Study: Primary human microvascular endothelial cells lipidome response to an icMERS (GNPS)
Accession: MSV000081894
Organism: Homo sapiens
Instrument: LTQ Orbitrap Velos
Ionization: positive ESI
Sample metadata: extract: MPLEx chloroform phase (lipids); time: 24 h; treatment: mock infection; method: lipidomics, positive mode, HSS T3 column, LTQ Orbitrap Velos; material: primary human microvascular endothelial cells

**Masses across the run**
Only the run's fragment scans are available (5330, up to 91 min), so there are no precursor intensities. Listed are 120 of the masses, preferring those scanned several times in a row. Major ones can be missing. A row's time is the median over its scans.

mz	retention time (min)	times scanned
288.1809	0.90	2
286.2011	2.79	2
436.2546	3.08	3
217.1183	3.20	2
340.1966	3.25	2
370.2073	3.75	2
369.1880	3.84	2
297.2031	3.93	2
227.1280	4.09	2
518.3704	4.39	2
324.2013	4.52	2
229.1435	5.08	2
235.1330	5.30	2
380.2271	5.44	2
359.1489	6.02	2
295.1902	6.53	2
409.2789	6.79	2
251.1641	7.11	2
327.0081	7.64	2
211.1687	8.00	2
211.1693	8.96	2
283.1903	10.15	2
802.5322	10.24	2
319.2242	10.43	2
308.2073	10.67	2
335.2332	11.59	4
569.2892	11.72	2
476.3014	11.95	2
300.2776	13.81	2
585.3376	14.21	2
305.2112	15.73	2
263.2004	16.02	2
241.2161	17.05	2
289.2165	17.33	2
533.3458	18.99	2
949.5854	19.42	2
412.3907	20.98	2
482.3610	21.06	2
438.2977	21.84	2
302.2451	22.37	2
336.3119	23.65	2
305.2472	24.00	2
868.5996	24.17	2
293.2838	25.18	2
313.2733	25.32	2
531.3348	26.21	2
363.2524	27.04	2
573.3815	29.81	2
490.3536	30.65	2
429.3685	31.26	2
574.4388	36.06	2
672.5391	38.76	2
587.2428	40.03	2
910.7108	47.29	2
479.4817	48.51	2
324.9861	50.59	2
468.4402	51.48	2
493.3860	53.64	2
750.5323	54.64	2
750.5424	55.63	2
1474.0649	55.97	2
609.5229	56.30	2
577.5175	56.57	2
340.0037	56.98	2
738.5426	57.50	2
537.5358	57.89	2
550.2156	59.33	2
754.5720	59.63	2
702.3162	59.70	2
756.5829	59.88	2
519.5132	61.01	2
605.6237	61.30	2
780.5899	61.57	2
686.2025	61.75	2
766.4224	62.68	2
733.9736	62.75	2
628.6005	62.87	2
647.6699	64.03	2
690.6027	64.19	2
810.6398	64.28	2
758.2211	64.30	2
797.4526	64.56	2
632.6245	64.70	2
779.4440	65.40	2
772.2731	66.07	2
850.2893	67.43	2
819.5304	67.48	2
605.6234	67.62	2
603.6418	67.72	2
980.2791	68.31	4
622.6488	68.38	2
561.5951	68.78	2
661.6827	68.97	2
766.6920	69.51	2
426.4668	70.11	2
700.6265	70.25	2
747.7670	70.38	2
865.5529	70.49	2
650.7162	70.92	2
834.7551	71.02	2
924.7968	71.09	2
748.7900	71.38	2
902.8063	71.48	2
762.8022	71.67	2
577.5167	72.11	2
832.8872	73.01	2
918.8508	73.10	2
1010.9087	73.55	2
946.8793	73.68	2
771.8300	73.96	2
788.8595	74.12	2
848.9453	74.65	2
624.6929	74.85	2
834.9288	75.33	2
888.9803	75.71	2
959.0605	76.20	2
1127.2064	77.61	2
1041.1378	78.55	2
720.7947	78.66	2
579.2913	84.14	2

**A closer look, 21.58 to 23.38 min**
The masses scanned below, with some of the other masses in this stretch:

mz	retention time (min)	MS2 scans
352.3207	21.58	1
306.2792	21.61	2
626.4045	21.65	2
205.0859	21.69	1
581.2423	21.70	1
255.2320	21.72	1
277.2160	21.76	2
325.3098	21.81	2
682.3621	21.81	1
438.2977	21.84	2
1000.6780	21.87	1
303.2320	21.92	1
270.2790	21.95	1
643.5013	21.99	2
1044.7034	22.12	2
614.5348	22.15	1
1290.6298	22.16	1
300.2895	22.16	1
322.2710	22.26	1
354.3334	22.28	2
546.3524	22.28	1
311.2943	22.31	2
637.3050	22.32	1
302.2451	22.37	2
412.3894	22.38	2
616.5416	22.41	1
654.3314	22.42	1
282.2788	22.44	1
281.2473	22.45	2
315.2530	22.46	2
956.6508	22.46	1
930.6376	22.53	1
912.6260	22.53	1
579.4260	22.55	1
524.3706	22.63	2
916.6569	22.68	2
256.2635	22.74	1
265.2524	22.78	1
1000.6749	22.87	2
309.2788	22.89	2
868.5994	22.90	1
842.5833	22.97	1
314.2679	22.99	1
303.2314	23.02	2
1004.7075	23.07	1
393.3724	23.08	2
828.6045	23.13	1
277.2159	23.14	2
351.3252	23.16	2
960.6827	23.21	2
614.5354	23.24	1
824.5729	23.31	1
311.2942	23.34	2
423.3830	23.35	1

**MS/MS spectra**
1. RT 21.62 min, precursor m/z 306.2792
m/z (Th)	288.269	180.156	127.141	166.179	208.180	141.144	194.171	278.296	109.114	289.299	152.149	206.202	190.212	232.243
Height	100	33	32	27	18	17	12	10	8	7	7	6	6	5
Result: Losses from the precursor: H2O to 288.269. Ion formula C20H36NO+; adduct and structure open. Some main peaks are unassigned, so the spectrum may be mixed.

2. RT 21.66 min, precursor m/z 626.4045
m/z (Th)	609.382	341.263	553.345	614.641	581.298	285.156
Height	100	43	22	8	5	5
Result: Ion formula C37H56NO7+; adduct and structure open. This scan alone may not settle the call.

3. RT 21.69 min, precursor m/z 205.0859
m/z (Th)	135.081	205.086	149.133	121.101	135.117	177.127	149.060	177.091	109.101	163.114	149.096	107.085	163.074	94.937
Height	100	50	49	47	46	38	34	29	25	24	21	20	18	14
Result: Losses from the precursor: CO to 177.091. Ion formula probably C12H13O3+. (p = 0.71)

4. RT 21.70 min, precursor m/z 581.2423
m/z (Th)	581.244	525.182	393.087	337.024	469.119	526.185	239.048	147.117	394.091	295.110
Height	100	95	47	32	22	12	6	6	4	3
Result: Losses from the precursor: C4H8 to 525.182. Low-mass fragments fit 147.117 C11H15+.

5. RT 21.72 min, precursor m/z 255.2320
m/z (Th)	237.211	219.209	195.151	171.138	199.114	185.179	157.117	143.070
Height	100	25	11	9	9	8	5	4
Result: Ion formula C16H31O2+; adduct and structure open. This scan alone may not settle the call. Some main peaks are unassigned, so the spectrum may be mixed.

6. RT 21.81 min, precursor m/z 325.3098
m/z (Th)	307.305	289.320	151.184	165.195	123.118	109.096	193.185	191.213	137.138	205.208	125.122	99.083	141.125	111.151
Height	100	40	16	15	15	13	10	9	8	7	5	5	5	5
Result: Ion formula C21H41O2+; adduct and structure open. This scan alone may not settle the call. Some main peaks are unassigned, so the spectrum may be mixed.

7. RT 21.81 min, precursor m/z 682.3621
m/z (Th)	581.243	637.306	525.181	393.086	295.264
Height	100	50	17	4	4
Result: Losses from the precursor: C2H7N to 637.306. Tentative formulas, best first: C31H56NO15+, score 0.40; C35H56NO10S+, score 0.09.

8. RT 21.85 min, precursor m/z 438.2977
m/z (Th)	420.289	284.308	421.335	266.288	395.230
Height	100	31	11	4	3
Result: Probably LPE O-16:1, C21H44NO6P, as [M+H]+. This scan alone may not settle the call. (p = 0.87)

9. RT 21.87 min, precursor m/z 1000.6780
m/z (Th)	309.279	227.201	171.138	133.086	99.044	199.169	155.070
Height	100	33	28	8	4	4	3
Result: Low-mass fragments fit 171.138 C10H19O2+, 133.086 C6H13O3+.

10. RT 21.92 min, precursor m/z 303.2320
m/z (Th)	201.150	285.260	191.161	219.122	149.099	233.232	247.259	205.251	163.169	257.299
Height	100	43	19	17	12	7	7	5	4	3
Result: Ion formula C20H31O2+; adduct and structure open. This scan alone may not settle the call. Some main peaks are unassigned, so the spectrum may be mixed.

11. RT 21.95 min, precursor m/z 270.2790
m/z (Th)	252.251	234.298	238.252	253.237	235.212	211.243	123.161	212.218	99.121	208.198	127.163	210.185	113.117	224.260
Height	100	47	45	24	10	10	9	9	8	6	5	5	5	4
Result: Losses from the precursor: CH4O to 238.252. Likely formula C17H35NO ([M+H]+, ion C17H36NO+). Some main peaks are unassigned, so the spectrum may be mixed.

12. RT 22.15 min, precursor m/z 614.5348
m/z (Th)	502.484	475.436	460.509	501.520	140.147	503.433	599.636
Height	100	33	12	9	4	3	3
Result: Tentative formulas, best first: C36H72NO6+, score 0.81. The first would be C36H68O6 as [M+NH4]+.

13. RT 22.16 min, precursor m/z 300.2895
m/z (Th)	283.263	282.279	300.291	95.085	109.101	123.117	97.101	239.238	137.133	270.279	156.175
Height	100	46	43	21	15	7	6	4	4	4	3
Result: Losses from the precursor: NH3 to 283.263, H2O to 282.279. Tentatively Palmitoylethanolamide, CCCCCCCCCCCCCCCC(=O)NCCO or a related isomer (C18H37NO2, [M+H]+). (p = 0.59) Class: Organonitrogen compounds.

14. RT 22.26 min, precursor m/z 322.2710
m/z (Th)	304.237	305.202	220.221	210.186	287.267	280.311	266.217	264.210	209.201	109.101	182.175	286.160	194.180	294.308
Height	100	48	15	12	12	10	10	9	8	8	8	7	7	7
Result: Tentatively Palmitoylethanolamide, CCCCCCCCCCCCCCCC(=O)NCCO or a related isomer (C18H37NO2, [M+Na]+). (p = 0.68) Class: Organonitrogen compounds. This ion alone may not settle the call.

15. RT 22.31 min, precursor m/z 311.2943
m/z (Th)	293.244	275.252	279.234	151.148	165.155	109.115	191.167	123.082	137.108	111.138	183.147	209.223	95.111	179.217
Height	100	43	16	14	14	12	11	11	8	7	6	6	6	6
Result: Ion formula probably C20H39O2+. Some main peaks are unassigned, so the spectrum may be mixed.

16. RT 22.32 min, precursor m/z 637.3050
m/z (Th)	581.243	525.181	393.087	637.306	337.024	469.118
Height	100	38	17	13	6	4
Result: Losses from the precursor: C4H8 to 581.243. Tentative formulas, best first: C29H49O15+, score 0.51; C27H50NaO15+, score 0.32. The first would be C29H48O15 as [M+H]+.

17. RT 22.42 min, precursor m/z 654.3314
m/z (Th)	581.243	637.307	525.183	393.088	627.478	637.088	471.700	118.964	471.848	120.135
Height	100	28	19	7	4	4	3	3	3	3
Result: Losses from the precursor: NH3 to 637.307. Ion formula probably C33H54NO8P2+. (p = 0.58).
Chance of each structure for C33H50O8P2 [M+NH4]+: 0.33 CC(C)(C)c1ccc(OP2(=O)OCC3(CO2)COP(=O)(Oc2ccc(C(C)(C)C)cc2C(C)(C)C)OC3)c(C(C)(C)C)c1; 0.67 none of these

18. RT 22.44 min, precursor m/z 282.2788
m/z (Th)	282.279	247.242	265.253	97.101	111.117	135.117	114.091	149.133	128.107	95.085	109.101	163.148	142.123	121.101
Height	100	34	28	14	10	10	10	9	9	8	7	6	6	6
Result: Losses from the precursor: NH3 to 265.253, H2O + NH3 to 247.242. Tentatively the lipid FA 18:1 amide (C18H35NO, [M+H]+). (p = 0.53)

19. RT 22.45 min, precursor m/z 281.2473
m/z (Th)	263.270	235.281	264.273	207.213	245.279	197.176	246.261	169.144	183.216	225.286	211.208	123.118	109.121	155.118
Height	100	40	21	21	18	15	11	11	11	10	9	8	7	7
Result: Ion formula probably C18H33O2+. This scan alone may not settle the call. Some main peaks are unassigned, so the spectrum may be mixed.

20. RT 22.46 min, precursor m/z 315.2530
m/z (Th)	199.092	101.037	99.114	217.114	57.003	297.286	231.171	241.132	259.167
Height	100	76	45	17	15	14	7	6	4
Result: Ion formula C18H35O4+; adduct and structure open. This scan alone may not settle the call. Some main peaks are unassigned, so the spectrum may be mixed.

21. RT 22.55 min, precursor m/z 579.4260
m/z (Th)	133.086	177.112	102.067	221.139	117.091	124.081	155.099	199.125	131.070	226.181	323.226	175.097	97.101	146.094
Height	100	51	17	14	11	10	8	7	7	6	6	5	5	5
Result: Low-mass fragments fit 133.086 C6H13O3+, 131.070 C6H11O3+, 117.091 C6H13O2+, 97.101 C7H13+. Commonly read as 133.086 (polyethylene glycol unit), though other structures fit.

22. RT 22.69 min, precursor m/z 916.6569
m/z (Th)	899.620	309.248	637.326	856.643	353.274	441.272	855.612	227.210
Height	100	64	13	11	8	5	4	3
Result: Ion formula probably C46H94NO16+. This scan alone may not settle the call.

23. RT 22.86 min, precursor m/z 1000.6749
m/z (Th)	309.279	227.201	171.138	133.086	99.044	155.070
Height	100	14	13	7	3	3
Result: Low-mass fragments fit 171.138 C10H19O2+, 133.086 C6H13O3+.

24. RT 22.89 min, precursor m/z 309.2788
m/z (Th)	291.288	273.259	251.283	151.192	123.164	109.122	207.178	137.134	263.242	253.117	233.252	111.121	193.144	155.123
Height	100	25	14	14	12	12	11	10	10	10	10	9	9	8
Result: Likely formula C20H36O2 ([M+H]+, ion C20H37O2+). Some main peaks are unassigned, so the spectrum may be mixed.

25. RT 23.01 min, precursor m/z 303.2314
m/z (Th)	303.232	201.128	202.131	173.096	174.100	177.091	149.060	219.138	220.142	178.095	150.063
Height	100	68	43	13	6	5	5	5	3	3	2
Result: Ion formula probably C20H31O2+. (p = 0.58)

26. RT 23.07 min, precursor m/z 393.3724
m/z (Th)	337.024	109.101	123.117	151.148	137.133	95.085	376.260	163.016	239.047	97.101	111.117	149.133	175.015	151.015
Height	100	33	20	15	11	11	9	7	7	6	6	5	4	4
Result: Ion formula probably C26H49O2+. This scan alone may not settle the call.

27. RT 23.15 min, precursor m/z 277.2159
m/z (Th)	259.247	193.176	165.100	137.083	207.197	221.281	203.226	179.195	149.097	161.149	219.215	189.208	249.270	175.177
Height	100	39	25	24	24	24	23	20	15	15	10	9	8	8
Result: Ion formula C18H29O2+; adduct and structure open. This scan alone may not settle the call. Some main peaks are unassigned, so the spectrum may be mixed.

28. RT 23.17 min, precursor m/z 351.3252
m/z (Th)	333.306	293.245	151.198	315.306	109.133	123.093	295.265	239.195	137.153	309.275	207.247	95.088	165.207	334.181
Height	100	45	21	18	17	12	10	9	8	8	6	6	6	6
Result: Ion formula C23H43O2+; adduct and structure open. This scan alone may not settle the call. Some main peaks are unassigned, so the spectrum may be mixed.

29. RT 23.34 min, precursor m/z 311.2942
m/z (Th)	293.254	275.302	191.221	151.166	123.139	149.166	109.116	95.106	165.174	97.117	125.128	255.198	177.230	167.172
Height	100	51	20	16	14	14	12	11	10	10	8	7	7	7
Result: Ion formula probably C20H39O2+. Some main peaks are unassigned, so the spectrum may be mixed.

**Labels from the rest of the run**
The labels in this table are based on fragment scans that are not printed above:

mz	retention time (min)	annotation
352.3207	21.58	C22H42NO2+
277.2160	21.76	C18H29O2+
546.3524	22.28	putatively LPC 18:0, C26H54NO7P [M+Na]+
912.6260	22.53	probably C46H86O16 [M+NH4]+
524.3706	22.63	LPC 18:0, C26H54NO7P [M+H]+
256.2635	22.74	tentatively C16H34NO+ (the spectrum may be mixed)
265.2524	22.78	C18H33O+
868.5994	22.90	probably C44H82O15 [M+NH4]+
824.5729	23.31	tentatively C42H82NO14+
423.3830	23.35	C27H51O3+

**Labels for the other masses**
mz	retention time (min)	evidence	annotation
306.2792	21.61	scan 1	probably C20H36NO+ (the spectrum may be mixed)
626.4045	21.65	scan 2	probably C37H56NO7+
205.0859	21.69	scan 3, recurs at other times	tentatively C12H13O3+ (perhaps background, or a peak's tail)
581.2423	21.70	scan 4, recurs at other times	not assigned (perhaps background, or a peak's tail)
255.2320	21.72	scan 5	probably C16H31O2+ (the spectrum may be mixed)
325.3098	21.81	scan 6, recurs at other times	probably C21H41O2+ (the spectrum may be mixed) (perhaps background, or a peak's tail)
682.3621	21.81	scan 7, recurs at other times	not assigned (perhaps background, or a peak's tail)
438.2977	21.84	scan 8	likely LPE O-16:1, C21H44NO6P [M+H]+
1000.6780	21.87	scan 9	not assigned
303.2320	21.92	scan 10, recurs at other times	probably C20H31O2+ (the spectrum may be mixed) (perhaps background, or a peak's tail)
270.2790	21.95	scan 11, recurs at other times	probably C17H35NO [M+H]+ (the spectrum may be mixed) (perhaps background, or a peak's tail)
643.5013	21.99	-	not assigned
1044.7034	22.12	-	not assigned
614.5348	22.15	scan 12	not assigned
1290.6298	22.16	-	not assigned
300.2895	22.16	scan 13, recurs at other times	tentatively Palmitoylethanolamide or an isomer, C18H37NO2 [M+H]+ (perhaps background, or a peak's tail)
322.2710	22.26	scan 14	tentatively Palmitoylethanolamide or an isomer, C18H37NO2 [M+Na]+
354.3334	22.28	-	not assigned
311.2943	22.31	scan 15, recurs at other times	tentatively C20H39O2+ (the spectrum may be mixed) (perhaps background, or a peak's tail)
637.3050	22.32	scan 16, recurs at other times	not assigned (perhaps background, or a peak's tail)
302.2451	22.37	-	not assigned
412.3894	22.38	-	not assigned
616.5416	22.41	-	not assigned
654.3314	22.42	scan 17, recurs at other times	tentatively C33H54NO8P2+ (perhaps background, or a peak's tail)
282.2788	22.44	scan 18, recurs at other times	tentatively FA 18:1 amide, C18H35NO [M+H]+, usually a lab contaminant (perhaps background, or a peak's tail)
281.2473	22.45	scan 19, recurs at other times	tentatively C18H33O2+ (the spectrum may be mixed) (perhaps background, or a peak's tail)
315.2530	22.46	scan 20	probably C18H35O4+ (the spectrum may be mixed)
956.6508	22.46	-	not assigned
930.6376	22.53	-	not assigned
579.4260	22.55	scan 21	not assigned
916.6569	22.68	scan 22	tentatively C46H94NO16+
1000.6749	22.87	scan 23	not assigned
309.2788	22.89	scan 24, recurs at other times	probably C20H36O2 [M+H]+ (the spectrum may be mixed) (perhaps background, or a peak's tail)
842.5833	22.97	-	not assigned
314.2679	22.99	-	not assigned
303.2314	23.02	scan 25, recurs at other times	tentatively C20H31O2+ (perhaps background, or a peak's tail)
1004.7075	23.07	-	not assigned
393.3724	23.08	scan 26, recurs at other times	tentatively C26H49O2+ (perhaps background, or a peak's tail)
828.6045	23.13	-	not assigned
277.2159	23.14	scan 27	probably C18H29O2+ (the spectrum may be mixed)
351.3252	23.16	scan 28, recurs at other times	probably C23H43O2+ (the spectrum may be mixed) (perhaps background, or a peak's tail)
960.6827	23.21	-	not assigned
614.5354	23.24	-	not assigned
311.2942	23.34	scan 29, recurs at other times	tentatively C20H39O2+ (the spectrum may be mixed) (perhaps background, or a peak's tail)